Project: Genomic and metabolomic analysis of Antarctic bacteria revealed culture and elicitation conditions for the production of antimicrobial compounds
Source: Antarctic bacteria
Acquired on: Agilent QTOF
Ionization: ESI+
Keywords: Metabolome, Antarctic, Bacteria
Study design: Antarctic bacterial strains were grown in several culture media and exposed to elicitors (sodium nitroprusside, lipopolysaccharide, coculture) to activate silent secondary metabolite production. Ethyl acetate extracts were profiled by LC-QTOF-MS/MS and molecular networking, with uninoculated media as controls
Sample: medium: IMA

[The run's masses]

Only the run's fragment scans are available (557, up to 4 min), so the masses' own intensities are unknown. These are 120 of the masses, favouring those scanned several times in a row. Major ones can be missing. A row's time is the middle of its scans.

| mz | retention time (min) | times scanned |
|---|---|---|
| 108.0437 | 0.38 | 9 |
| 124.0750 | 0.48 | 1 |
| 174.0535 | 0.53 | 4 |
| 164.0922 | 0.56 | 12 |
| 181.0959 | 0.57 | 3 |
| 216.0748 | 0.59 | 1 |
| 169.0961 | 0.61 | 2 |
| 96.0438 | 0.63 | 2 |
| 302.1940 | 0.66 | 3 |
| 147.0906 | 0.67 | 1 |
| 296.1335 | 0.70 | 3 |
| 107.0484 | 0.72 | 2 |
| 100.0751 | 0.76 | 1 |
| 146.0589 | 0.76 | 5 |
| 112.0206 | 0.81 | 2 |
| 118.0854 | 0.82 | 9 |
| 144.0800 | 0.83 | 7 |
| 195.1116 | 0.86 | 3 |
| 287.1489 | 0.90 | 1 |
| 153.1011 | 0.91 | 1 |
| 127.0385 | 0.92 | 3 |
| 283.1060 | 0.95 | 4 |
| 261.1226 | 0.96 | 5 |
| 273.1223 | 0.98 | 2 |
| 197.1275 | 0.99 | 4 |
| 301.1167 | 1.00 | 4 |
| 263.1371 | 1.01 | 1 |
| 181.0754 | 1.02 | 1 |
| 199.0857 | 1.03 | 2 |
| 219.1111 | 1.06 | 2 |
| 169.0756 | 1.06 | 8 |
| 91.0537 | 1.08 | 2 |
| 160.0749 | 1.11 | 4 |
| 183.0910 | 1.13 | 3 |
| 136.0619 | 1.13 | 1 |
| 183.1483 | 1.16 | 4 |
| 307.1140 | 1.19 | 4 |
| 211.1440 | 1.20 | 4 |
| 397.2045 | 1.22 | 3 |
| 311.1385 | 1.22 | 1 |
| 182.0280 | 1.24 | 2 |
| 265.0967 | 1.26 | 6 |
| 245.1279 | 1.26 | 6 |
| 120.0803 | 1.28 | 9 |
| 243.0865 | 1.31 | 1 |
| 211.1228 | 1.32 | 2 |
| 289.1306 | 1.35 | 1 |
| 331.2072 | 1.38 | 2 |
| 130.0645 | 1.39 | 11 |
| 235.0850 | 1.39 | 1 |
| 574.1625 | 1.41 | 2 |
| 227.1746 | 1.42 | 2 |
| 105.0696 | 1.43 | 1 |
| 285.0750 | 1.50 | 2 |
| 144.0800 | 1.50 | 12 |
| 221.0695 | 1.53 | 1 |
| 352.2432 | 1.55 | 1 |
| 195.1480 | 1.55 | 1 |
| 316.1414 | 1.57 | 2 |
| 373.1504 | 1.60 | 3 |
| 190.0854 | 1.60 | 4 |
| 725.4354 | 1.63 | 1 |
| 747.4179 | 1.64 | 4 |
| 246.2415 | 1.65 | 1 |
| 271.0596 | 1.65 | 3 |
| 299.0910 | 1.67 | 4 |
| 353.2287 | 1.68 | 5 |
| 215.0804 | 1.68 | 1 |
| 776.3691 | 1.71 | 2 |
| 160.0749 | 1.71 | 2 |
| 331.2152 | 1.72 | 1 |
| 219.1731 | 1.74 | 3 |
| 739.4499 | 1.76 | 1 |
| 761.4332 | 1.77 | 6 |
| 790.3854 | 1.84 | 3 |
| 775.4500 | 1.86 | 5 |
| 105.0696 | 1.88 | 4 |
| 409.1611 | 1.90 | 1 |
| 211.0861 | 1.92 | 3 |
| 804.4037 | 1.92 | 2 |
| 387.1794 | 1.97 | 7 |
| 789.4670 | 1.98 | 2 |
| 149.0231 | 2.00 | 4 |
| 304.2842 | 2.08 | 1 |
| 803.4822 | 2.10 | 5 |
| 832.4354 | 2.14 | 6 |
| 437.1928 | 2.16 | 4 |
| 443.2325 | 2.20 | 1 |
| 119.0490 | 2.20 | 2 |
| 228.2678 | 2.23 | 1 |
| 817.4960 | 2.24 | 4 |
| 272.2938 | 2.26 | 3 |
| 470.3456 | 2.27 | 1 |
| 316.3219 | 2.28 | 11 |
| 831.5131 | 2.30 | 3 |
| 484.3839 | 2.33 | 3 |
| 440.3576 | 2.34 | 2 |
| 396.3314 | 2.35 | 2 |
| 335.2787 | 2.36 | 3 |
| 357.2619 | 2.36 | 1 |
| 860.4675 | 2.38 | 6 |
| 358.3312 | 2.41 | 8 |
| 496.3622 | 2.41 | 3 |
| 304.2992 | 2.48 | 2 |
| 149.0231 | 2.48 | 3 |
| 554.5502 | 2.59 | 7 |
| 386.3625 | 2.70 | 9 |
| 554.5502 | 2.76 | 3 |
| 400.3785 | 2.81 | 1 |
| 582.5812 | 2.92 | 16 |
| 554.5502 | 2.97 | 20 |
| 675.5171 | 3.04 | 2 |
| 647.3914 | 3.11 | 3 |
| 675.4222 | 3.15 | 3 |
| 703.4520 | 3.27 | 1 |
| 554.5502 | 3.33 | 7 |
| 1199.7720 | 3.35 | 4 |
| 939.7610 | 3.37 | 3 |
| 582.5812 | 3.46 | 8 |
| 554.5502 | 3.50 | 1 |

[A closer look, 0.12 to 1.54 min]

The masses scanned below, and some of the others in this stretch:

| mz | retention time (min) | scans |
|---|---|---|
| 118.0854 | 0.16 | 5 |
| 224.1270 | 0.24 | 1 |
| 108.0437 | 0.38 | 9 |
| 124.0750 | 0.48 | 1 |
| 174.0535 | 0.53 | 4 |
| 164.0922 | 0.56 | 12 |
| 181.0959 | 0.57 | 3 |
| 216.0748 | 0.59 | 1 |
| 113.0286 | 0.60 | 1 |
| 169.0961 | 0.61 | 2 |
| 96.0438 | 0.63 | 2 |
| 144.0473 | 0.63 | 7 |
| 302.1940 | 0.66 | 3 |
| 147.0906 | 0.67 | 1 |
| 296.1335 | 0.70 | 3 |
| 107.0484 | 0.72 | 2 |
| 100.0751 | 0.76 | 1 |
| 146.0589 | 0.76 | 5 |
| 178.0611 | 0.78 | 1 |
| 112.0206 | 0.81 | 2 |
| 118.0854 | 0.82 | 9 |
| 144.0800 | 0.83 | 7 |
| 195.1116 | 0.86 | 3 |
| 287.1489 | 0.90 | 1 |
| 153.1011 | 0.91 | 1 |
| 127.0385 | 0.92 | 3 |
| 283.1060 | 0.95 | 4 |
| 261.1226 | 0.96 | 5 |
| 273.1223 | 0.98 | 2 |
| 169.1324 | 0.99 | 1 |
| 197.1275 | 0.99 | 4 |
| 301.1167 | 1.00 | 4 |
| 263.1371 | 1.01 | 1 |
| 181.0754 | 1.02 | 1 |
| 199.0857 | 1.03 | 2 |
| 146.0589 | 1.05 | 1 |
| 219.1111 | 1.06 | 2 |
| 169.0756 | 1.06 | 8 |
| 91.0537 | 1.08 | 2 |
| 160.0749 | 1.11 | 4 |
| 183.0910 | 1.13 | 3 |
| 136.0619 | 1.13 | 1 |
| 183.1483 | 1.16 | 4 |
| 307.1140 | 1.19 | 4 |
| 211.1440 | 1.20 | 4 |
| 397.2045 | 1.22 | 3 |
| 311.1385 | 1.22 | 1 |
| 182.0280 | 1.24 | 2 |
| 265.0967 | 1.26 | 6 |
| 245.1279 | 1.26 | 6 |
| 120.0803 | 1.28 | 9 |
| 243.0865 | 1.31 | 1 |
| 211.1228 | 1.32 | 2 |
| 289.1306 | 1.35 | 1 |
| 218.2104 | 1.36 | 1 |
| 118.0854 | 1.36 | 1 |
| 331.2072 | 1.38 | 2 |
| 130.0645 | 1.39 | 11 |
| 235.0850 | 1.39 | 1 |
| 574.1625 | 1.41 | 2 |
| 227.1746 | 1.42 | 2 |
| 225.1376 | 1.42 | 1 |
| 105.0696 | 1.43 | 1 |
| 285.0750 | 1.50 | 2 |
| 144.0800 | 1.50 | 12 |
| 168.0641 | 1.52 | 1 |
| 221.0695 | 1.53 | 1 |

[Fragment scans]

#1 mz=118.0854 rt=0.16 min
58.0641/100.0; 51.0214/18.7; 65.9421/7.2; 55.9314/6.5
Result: The ion is C5H12NO2+. Estimated probability 0.91.
Peak assignments:
  51.0214: C4H3+
  58.0641: C3H8N+ (loss of C2H4O2)

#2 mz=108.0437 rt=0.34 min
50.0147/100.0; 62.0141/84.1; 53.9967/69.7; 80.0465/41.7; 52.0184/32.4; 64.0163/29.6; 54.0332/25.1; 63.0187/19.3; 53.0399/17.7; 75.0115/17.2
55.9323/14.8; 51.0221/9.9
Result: The ion is C6H6NO+. Estimated probability 0.96.
Peak assignments:
  51.0221: C4H3+ (loss of C2H3NO)
  53.0399: C4H5+ (loss of C2HNO)
  53.9967: C2NO+ (loss of C4H6)
  54.0332: C3H4N+ (loss of C3H2O)

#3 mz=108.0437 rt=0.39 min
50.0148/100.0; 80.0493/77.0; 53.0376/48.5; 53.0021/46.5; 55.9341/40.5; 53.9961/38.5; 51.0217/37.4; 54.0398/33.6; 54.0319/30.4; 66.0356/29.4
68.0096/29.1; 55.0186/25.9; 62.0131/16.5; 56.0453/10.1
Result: C6H6NO+; most likely C6H5NO as [M+H]+. No structure assigned. Estimated probability 0.94.
Candidates for C6H5NO [M+H]+, with the chance of each:
  Nitrosobenzene, O=Nc1ccccc1, p=36%
  Pyridine-3-carbaldehyde, O=Cc1cccnc1, p=16%
  Pyridine-4-carbaldehyde, O=Cc1ccncc1, p=5%
  none of these, p=43%
Peak assignments:
  51.0217: C4H3+ (loss of C2H3NO)
  53.0021: C3HO+ (loss of C3H5N)
  53.0376: C4H5+ (loss of C2HNO)
  53.9961: C2NO+ (loss of C4H6)
  55.0186: C3H3O+ (loss of C3H3N)
  80.0493: C5H6N+ (loss of CO)

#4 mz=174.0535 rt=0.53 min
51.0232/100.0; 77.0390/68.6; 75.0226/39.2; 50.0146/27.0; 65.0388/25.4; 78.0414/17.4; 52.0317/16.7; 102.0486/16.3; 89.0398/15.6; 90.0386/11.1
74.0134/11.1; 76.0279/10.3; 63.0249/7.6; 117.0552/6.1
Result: The ion is C10H8NO2+. Estimated probability 0.98.
Peak assignments:
  51.0232: C4H3+
  65.0388: C5H5+
  77.0390: C6H5+ (loss of C4H3NO2)
  89.0398: C7H5+ (loss of C3H3NO2)

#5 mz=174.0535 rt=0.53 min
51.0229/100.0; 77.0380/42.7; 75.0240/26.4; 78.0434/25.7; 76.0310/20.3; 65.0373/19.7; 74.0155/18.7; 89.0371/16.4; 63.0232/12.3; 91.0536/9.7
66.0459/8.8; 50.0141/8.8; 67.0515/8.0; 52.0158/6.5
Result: The ion is C10H8NO2+. Estimated probability 0.98.
Peak assignments:
  51.0229: C4H3+
  63.0232: C5H3+
  65.0373: C5H5+
  77.0380: C6H5+ (loss of C4H3NO2)
  89.0371: C7H5+ (loss of C3H3NO2)
  91.0536: C7H7+ (loss of C3HNO2)

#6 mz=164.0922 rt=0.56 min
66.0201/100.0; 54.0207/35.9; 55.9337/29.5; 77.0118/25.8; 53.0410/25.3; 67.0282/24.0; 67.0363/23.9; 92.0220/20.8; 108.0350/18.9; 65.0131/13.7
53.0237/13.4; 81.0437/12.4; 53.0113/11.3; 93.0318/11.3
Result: C7H10N5+; most likely C7H9N5 as [M+H]+. No structure assigned. Estimated probability 0.88.
Candidates, with the chance of each:
  6-dimethylaminopurine, CN(C)c1ncnc2nc[nH]c12 as [M+H]+, p=39%
  3,9-dimethyladenine, Cn1cnc2c(N)nc[n+](C)c21 as [M]+, p=8%
  1,3-dimethyl-7H-purin-3-ium-6-imine, Cn1c[n+](C)c2nc[nH]c2c1=N as [M]+, p=7%
  none of these, p=46%
Peak assignments:
  65.0131: C3HN2+ (loss of C4H9N3)
  67.0282: C3H3N2+ (loss of C4H7N3)
  77.0118: C4HN2+ (loss of C3H9N3)
  81.0437: C4H5N2+ (loss of C3H5N3)

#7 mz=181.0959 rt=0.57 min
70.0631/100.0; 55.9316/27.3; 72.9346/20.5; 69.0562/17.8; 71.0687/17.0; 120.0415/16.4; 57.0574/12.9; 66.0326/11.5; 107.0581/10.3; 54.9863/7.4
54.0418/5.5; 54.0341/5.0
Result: Ion formula probably C9H13N2O2+. Much of the strong signal is not assigned to this ion.

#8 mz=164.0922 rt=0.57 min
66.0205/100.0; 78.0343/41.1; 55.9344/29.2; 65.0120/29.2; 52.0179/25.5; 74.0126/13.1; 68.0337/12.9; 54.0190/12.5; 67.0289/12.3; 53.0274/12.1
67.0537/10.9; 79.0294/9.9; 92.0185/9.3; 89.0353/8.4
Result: Tentatively 6-dimethylaminopurine, CN(C)c1ncnc2nc[nH]c12 (C7H9N5, [M+H]+). Estimated probability 0.65.
Candidates for C7H9N5 [M+H]+, with the chance of each:
  6-dimethylaminopurine, CN(C)c1ncnc2nc[nH]c12, p=65%
  none of these, p=35%
Peak assignments:
  52.0179: C3H2N+
  65.0120: C3HN2+ (loss of C4H9N3)
  67.0289: C3H3N2+ (loss of C4H7N3)
  78.0343: C5H4N+ (loss of C2H6N4)
  79.0294: C4H3N2+ (loss of C3H7N3)

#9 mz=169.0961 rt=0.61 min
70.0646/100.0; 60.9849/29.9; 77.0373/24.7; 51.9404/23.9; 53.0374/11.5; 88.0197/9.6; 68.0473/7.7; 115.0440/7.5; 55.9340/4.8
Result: Ion formula probably C8H13N2O2+. Estimated probability 0.62.
Peak assignments:
  53.0374: C4H5+
  70.0646: C4H8N+ (loss of C4H5NO2)
  77.0373: C6H5+ (loss of C2H8N2O2)

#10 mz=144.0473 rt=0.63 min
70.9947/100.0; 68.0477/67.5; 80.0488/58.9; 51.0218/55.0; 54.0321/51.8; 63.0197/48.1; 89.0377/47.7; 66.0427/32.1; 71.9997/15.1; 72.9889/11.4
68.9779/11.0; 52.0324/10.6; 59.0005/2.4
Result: C6H10NOS+; most likely C6H9NOS as [M+H]+. No structure assigned. Estimated probability 0.93.
Candidates for C6H9NOS [M+H]+, with the chance of each:
  4-ethoxy-4H-thiazine, CCOC1C=CSN=C1, p=6%
  SN=CC1CCC=CO1, p=4%
  none of these, p=90%
Peak assignments:
  51.0218: C4H3+ (loss of C2H7NOS)
  54.0321: C3H4N+ (loss of C3H6OS)
  68.0477: C4H6N+ (loss of C2H4OS)
  68.9779: C3HS+ (loss of C3H9NO)
  70.9947: C3H3S+ (loss of C3H7NO)
  80.0488: C5H6N+ (loss of CH4OS)

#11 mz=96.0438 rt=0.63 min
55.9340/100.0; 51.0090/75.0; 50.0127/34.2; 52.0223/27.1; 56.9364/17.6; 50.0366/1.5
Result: The ion is C5H6NO+. A better scan would help confirm this. Much of the strong signal is not assigned to this ion.

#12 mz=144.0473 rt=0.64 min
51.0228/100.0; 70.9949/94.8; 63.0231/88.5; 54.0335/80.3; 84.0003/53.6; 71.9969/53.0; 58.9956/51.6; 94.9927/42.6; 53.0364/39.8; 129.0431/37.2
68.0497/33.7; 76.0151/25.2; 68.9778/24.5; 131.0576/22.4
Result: C6H10NOS+; most likely C6H9NOS as [M+H]+. No structure assigned. Estimated probability 0.87.
Peak assignments:
  51.0228: C4H3+ (loss of C2H7NOS)
  54.0335: C3H4N+ (loss of C3H6OS)
  58.9956: C2H3S+ (loss of C4H7NO)
  63.0231: C5H3+
  68.0497: C4H6N+ (loss of C2H4OS)
  68.9778: C3HS+ (loss of C3H9NO)
  70.9949: C3H3S+ (loss of C3H7NO)

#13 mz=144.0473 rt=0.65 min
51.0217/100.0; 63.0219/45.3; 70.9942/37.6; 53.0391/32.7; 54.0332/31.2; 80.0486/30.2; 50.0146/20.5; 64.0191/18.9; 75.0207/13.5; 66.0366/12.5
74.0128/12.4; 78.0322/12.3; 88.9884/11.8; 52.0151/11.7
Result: C6H10NOS+; most likely C6H9NOS as [M+H]+. No structure assigned. Estimated probability 0.88.
Candidates for C6H9NOS [M+H]+, with the chance of each:
  Raphanusamide, COC=C1CCNC1=S, p=7%
  5-(methoxymethyl)thiophen-2-amine, COCc1ccc(N)s1, p=4%
  none of these, p=89%
Peak assignments:
  51.0217: C4H3+ (loss of C2H7NOS)
  53.0391: C4H5+ (loss of C2H5NOS)
  54.0332: C3H4N+ (loss of C3H6OS)
  63.0219: C5H3+
  64.0191: C4H2N+
  70.9942: C3H3S+ (loss of C3H7NO)
  78.0322: C5H4N+
  80.0486: C5H6N+ (loss of CH4OS)

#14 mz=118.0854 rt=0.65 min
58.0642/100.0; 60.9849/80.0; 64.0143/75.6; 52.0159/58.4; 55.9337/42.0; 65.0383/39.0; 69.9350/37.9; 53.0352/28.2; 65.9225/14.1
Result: Ion formula probably C5H12NO2+. Much of the strong signal is not assigned to this ion.

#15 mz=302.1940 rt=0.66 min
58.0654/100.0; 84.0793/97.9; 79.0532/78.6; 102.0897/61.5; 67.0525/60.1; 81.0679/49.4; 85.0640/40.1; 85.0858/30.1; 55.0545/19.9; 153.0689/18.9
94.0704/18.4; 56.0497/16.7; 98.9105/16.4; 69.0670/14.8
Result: C15H28NO5+; most likely C15H27NO5 as [M+H]+. No structure assigned. Estimated probability 0.79.
Candidates for C15H27NO5 [M+H]+, with the chance of each:
  CC1(C)CC(OC(=O)CCC(=O)O)CC(C)(C)N1CCO, p=11%
  CC1(C)CC(O)CC(C)(C)N1CCOC(=O)CCC(=O)O, p=4%
  none of these, p=85%
Peak assignments:
  55.0545: C4H7+
  56.0497: C3H6N+
  58.0654: C3H8N+
  67.0525: C5H7+
  79.0532: C6H7+
  84.0793: C5H10N+
  85.0640: C5H9O+
  102.0897: C5H12NO+
  153.0689: C12H9+

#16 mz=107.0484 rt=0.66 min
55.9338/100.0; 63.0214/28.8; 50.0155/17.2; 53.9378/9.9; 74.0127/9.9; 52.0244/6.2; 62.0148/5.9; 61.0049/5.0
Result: Ion formula probably C7H7O+. A better scan would help confirm this. Much of the strong signal is not assigned to this ion.

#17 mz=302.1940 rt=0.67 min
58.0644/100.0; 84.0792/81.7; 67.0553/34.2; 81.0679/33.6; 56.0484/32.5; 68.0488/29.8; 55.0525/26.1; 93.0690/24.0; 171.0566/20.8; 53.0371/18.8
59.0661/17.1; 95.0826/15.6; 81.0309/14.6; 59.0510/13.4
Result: C15H28NO5+; most likely C15H27NO5 as [M+H]+. No structure assigned. Estimated probability 0.76.
Candidates for C15H27NO5 [M+H]+, with the chance of each:
  CC1(C)CC(OC(=O)CCC(=O)O)CC(C)(C)N1CCO, p=11%
  CC1(C)CC(O)CC(C)(C)N1CCOC(=O)CCC(=O)O, p=4%
  none of these, p=85%
Peak assignments:
  53.0371: C4H5+
  55.0525: C4H7+
  56.0484: C3H6N+
  58.0644: C3H8N+
  67.0553: C5H7+
  68.0488: C4H6N+
  84.0792: C5H10N+
  93.0690: C7H9+

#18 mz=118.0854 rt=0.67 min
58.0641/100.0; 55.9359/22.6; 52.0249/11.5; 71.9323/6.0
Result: The ion is C5H12NO2+. Estimated probability 0.96.
Peak assignments:
  58.0641: C3H8N+ (loss of C2H4O2)

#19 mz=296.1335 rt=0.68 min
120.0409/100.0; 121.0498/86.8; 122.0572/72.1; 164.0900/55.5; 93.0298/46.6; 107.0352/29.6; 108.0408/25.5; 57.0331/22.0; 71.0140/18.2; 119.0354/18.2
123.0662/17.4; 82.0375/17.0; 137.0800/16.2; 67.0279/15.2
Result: Likely N6,N6-Dimethyladenosine, CN(C)c1ncnc2c1ncn2C1OC(CO)C(O)C1O (C12H17N5O4, [M+H]+). Estimated probability 0.74.
Candidates for C12H17N5O4 [M+H]+, with the chance of each:
  N6,N6-Dimethyladenosine, CN(C)c1ncnc2c1ncn2C1OC(CO)C(O)C1O, p=74%
  none of these, p=26%
Peak assignments:
  57.0331: C3H5O+
  67.0279: C3H3N2+
  71.0140: C3H3O2+
  107.0352: C4H3N4+
  119.0354: C5H3N4+
  137.0800: C5H13O4+

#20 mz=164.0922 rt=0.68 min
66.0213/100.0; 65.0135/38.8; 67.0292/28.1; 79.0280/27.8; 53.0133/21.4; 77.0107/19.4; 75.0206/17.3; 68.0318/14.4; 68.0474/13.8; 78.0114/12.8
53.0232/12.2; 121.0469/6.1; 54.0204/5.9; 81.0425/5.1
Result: Likely 6-dimethylaminopurine, CN(C)c1ncnc2nc[nH]c12 (C7H9N5, [M+H]+). Estimated probability 0.84.
Candidates for C7H9N5 [M+H]+, with the chance of each:
  6-dimethylaminopurine, CN(C)c1ncnc2nc[nH]c12, p=84%
  none of these, p=16%
Peak assignments:
  53.0133: C2HN2+
  65.0135: C3HN2+ (loss of C4H9N3)
  67.0292: C3H3N2+ (loss of C4H7N3)
  79.0280: C4H3N2+ (loss of C3H7N3)

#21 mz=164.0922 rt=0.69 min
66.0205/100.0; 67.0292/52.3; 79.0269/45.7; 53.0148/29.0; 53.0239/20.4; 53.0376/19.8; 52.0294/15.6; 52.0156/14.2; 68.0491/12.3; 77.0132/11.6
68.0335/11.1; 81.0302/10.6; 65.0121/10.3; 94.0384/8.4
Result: Likely 6-dimethylaminopurine, CN(C)c1ncnc2nc[nH]c12 (C7H9N5, [M+H]+). Estimated probability 0.84.
Candidates for C7H9N5 [M+H]+, with the chance of each:
  6-dimethylaminopurine, CN(C)c1ncnc2nc[nH]c12, p=84%
  none of these, p=16%
Peak assignments:
  53.0148: C2HN2+
  53.0376: C4H5+
  65.0121: C3HN2+ (loss of C4H9N3)
  67.0292: C3H3N2+ (loss of C4H7N3)
  68.0491: C4H6N+ (loss of C3H4N4)
  77.0132: C4HN2+ (loss of C3H9N3)
  94.0384: C4H4N3+ (loss of C3H6N2)

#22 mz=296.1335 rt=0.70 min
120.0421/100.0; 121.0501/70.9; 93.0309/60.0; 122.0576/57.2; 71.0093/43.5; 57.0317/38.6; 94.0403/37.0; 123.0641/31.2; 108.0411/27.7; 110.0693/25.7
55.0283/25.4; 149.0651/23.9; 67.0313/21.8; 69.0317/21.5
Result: Likely N6,N6-Dimethyladenosine, CN(C)c1ncnc2c1ncn2C1OC(CO)C(O)C1O (C12H17N5O4, [M+H]+). Estimated probability 0.75.
Candidates for C12H17N5O4 [M+H]+, with the chance of each:
  N6,N6-Dimethyladenosine, CN(C)c1ncnc2c1ncn2C1OC(CO)C(O)C1O, p=75%
  none of these, p=25%
Peak assignments:
  55.0283: C2H3N2+
  94.0403: C4H4N3+
  110.0693: C5H8N3+
  123.0641: C4H11O4+

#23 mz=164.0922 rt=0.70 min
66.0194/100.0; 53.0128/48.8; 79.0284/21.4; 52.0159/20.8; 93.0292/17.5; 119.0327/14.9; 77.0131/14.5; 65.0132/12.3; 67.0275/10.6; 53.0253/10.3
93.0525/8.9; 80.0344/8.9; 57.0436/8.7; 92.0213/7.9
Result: Likely 6-dimethylaminopurine, CN(C)c1ncnc2nc[nH]c12 (C7H9N5, [M+H]+). Estimated probability 0.85.
Candidates for C7H9N5 [M+H]+, with the chance of each:
  6-dimethylaminopurine, CN(C)c1ncnc2nc[nH]c12, p=85%
  none of these, p=15%
Peak assignments:
  53.0128: C2HN2+
  57.0436: C2H5N2+
  65.0132: C3HN2+ (loss of C4H9N3)
  67.0275: C3H3N2+ (loss of C4H7N3)
  77.0131: C4HN2+ (loss of C3H9N3)
  79.0284: C4H3N2+ (loss of C3H7N3)

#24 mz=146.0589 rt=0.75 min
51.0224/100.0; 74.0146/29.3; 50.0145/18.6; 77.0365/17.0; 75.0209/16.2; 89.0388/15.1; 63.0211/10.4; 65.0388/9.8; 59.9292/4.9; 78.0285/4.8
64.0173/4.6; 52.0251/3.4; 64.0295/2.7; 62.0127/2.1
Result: The ion is C9H8NO+. Estimated probability 1.00.
Peak assignments:
  51.0224: C4H3+ (loss of C5H5NO)
  63.0211: C5H3+ (loss of C4H5NO)
  64.0173: C4H2N+ (loss of C5H6O)
  65.0388: C5H5+ (loss of C4H3NO)
  89.0388: C7H5+ (loss of C2H3NO)

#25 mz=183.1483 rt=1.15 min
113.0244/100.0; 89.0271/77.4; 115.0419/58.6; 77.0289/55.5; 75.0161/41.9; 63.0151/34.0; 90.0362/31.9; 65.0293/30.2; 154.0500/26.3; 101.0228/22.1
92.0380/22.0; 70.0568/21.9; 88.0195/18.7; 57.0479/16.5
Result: Ion formula probably C10H19N2O+. A better scan would help confirm this. Much of the strong signal is not assigned to this ion.

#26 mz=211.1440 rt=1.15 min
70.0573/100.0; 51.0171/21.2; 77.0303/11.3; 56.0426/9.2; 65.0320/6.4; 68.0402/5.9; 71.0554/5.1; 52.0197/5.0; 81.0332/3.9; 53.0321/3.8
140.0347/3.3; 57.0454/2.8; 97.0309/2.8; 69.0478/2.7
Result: Ion formula probably C11H19N2O2+. A better scan would help confirm this. Much of the strong signal is not assigned to this ion.

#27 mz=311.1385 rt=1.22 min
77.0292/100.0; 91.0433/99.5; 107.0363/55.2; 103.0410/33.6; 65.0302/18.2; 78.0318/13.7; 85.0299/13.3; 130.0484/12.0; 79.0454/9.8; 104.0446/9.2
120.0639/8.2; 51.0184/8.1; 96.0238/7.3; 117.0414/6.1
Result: The ion is C18H19N2O3+. A better scan would help confirm this. Much of the strong signal is not assigned to this ion.

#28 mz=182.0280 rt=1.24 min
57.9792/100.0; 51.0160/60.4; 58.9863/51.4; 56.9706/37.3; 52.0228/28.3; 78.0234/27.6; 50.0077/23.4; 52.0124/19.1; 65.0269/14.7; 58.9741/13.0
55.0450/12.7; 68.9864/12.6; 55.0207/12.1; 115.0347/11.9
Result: Ion formula probably C8H8NO2S+. A better scan would help confirm this. Much of the strong signal is not assigned to this ion.

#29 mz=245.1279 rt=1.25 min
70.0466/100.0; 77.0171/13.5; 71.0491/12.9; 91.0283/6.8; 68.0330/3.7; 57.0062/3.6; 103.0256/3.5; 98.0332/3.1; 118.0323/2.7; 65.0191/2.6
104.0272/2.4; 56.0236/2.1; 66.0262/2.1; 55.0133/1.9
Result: Ion formula probably C14H17N2O2+. A better scan would help confirm this. Much of the strong signal is not assigned to this ion.

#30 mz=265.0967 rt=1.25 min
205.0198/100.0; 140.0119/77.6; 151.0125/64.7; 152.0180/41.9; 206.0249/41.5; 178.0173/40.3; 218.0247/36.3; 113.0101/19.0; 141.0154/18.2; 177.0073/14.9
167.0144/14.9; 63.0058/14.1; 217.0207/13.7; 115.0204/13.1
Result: The ion is C16H13N2O2+. A better scan would help confirm this. Much of the strong signal is not assigned to this ion.

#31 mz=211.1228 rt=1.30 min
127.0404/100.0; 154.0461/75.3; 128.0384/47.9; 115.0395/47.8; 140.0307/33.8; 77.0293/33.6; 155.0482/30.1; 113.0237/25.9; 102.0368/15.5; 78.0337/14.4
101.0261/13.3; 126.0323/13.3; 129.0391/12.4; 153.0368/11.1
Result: Ion formula probably C14H15N2+. A better scan would help confirm this. Much of the strong signal is not assigned to this ion.

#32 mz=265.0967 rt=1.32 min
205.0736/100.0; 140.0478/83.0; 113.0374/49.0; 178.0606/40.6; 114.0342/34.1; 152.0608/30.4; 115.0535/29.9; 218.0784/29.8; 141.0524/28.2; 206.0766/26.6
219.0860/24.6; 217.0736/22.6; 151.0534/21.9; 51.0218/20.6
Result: C16H13N2O2+; most likely C16H12N2O2 as [M+H]+. No structure assigned. Estimated probability 0.91.
Peak assignments:
  51.0218: C4H3+
  113.0374: C9H5+
  115.0535: C9H7+
  140.0478: C10H6N+
  151.0534: C12H7+
  205.0736: C14H9N2+ (loss of C2H4O2)
  217.0736: C15H9N2+ (loss of CH4O2)

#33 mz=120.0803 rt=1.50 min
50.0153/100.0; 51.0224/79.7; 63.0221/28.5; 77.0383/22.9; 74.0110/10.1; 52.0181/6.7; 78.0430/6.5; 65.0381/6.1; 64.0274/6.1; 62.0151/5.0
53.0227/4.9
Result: The ion is C8H10N+. Estimated probability 1.00.
Peak assignments:
  51.0224: C4H3+ (loss of C4H7N)
  63.0221: C5H3+ (loss of C3H7N)
  65.0381: C5H5+ (loss of C3H5N)
  77.0383: C6H5+ (loss of C2H5N)

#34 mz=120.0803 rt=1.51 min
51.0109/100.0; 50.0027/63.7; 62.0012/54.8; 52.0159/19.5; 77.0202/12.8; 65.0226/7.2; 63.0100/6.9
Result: The ion is C8H10N+. Estimated probability 0.99.
Peak assignments:
  50.0027: C3N+ (loss of C5H10)
  62.0012: C4N+ (loss of C4H10)

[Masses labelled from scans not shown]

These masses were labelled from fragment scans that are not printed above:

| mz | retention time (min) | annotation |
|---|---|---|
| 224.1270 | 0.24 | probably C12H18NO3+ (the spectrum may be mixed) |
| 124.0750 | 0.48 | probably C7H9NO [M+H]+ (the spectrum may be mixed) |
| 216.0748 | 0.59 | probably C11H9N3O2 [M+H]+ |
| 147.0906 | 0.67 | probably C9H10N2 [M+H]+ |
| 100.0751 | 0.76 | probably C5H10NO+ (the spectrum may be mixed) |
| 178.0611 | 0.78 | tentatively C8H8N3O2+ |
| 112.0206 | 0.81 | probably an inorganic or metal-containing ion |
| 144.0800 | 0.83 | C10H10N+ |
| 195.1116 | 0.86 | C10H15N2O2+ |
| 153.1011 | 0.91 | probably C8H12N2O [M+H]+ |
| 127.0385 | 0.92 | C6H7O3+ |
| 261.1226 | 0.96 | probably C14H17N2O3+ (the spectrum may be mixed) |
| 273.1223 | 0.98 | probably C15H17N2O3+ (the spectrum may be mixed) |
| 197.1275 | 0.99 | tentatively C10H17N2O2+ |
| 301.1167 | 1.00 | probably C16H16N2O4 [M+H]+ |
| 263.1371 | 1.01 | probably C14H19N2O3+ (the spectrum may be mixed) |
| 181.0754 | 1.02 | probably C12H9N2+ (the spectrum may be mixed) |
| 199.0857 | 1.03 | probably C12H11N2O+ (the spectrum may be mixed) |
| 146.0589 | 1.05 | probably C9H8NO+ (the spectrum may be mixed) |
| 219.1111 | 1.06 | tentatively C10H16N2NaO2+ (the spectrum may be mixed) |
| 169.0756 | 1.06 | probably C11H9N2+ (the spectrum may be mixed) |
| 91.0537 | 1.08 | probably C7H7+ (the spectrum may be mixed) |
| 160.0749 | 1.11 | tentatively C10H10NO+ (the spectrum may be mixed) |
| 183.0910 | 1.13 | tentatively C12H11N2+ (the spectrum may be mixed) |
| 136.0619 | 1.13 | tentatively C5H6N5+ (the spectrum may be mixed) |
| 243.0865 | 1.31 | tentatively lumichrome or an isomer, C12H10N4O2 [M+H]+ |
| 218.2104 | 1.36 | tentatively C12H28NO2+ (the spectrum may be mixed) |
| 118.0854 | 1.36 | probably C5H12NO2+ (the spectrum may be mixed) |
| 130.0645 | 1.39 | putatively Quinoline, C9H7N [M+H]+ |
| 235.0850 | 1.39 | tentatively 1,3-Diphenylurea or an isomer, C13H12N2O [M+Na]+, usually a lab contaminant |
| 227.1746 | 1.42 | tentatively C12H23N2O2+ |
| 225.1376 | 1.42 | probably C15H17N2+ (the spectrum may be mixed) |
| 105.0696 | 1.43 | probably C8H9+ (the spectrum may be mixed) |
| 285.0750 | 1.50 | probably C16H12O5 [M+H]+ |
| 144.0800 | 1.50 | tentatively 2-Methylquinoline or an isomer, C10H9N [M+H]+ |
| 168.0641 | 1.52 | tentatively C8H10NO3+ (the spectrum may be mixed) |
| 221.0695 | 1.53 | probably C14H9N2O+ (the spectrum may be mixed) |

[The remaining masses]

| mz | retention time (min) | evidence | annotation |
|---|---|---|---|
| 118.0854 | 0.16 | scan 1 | C5H12NO2+ |
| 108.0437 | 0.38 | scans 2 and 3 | probably C6H5NO [M+H]+ |
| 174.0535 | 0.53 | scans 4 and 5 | C10H8NO2+ |
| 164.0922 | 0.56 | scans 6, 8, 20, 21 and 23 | likely 6-dimethylaminopurine, C7H9N5 [M+H]+ |
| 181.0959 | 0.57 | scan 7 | tentatively C9H13N2O2+ (the spectrum may be mixed) |
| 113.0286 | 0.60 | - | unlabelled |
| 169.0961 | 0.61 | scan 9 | tentatively C8H13N2O2+ |
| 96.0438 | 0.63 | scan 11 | probably C5H6NO+ (the spectrum may be mixed) |
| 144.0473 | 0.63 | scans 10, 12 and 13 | probably C6H9NOS [M+H]+ |
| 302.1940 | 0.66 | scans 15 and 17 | probably C15H27NO5 [M+H]+ |
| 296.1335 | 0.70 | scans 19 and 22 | likely N6,N6-Dimethyladenosine, C12H17N5O4 [M+H]+ |
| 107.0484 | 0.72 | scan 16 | tentatively C7H7O+ (the spectrum may be mixed) |
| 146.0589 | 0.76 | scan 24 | C9H8NO+ |
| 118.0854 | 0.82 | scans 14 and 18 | tentatively C5H12NO2+ (the spectrum may be mixed) |
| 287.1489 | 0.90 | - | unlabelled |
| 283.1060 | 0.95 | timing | probably [M+H-H2O]+ of the molecule that gives 301.1167 (C16H16N2O4) |
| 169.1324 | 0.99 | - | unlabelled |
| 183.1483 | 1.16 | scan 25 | tentatively C10H19N2O+ (the spectrum may be mixed) |
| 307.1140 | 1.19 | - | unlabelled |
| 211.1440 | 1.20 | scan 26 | tentatively C11H19N2O2+ (the spectrum may be mixed) |
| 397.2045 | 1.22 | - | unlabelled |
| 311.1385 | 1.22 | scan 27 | probably C18H19N2O3+ (the spectrum may be mixed) |
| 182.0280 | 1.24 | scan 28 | tentatively C8H8NO2S+ (the spectrum may be mixed) |
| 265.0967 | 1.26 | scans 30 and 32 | probably C16H12N2O2 [M+H]+ |
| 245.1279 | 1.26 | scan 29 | tentatively C14H17N2O2+ (the spectrum may be mixed) |
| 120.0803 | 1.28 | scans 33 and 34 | C8H10N+ |
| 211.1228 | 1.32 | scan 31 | tentatively C14H15N2+ (the spectrum may be mixed) |
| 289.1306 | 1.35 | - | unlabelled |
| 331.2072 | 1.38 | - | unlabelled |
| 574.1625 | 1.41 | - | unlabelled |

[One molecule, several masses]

- At 1.00 min, 2 masses probably come from one molecule, C16H16N2O4: 301.1167 [M+H]+ and 283.1060 [M+H-H2O]+.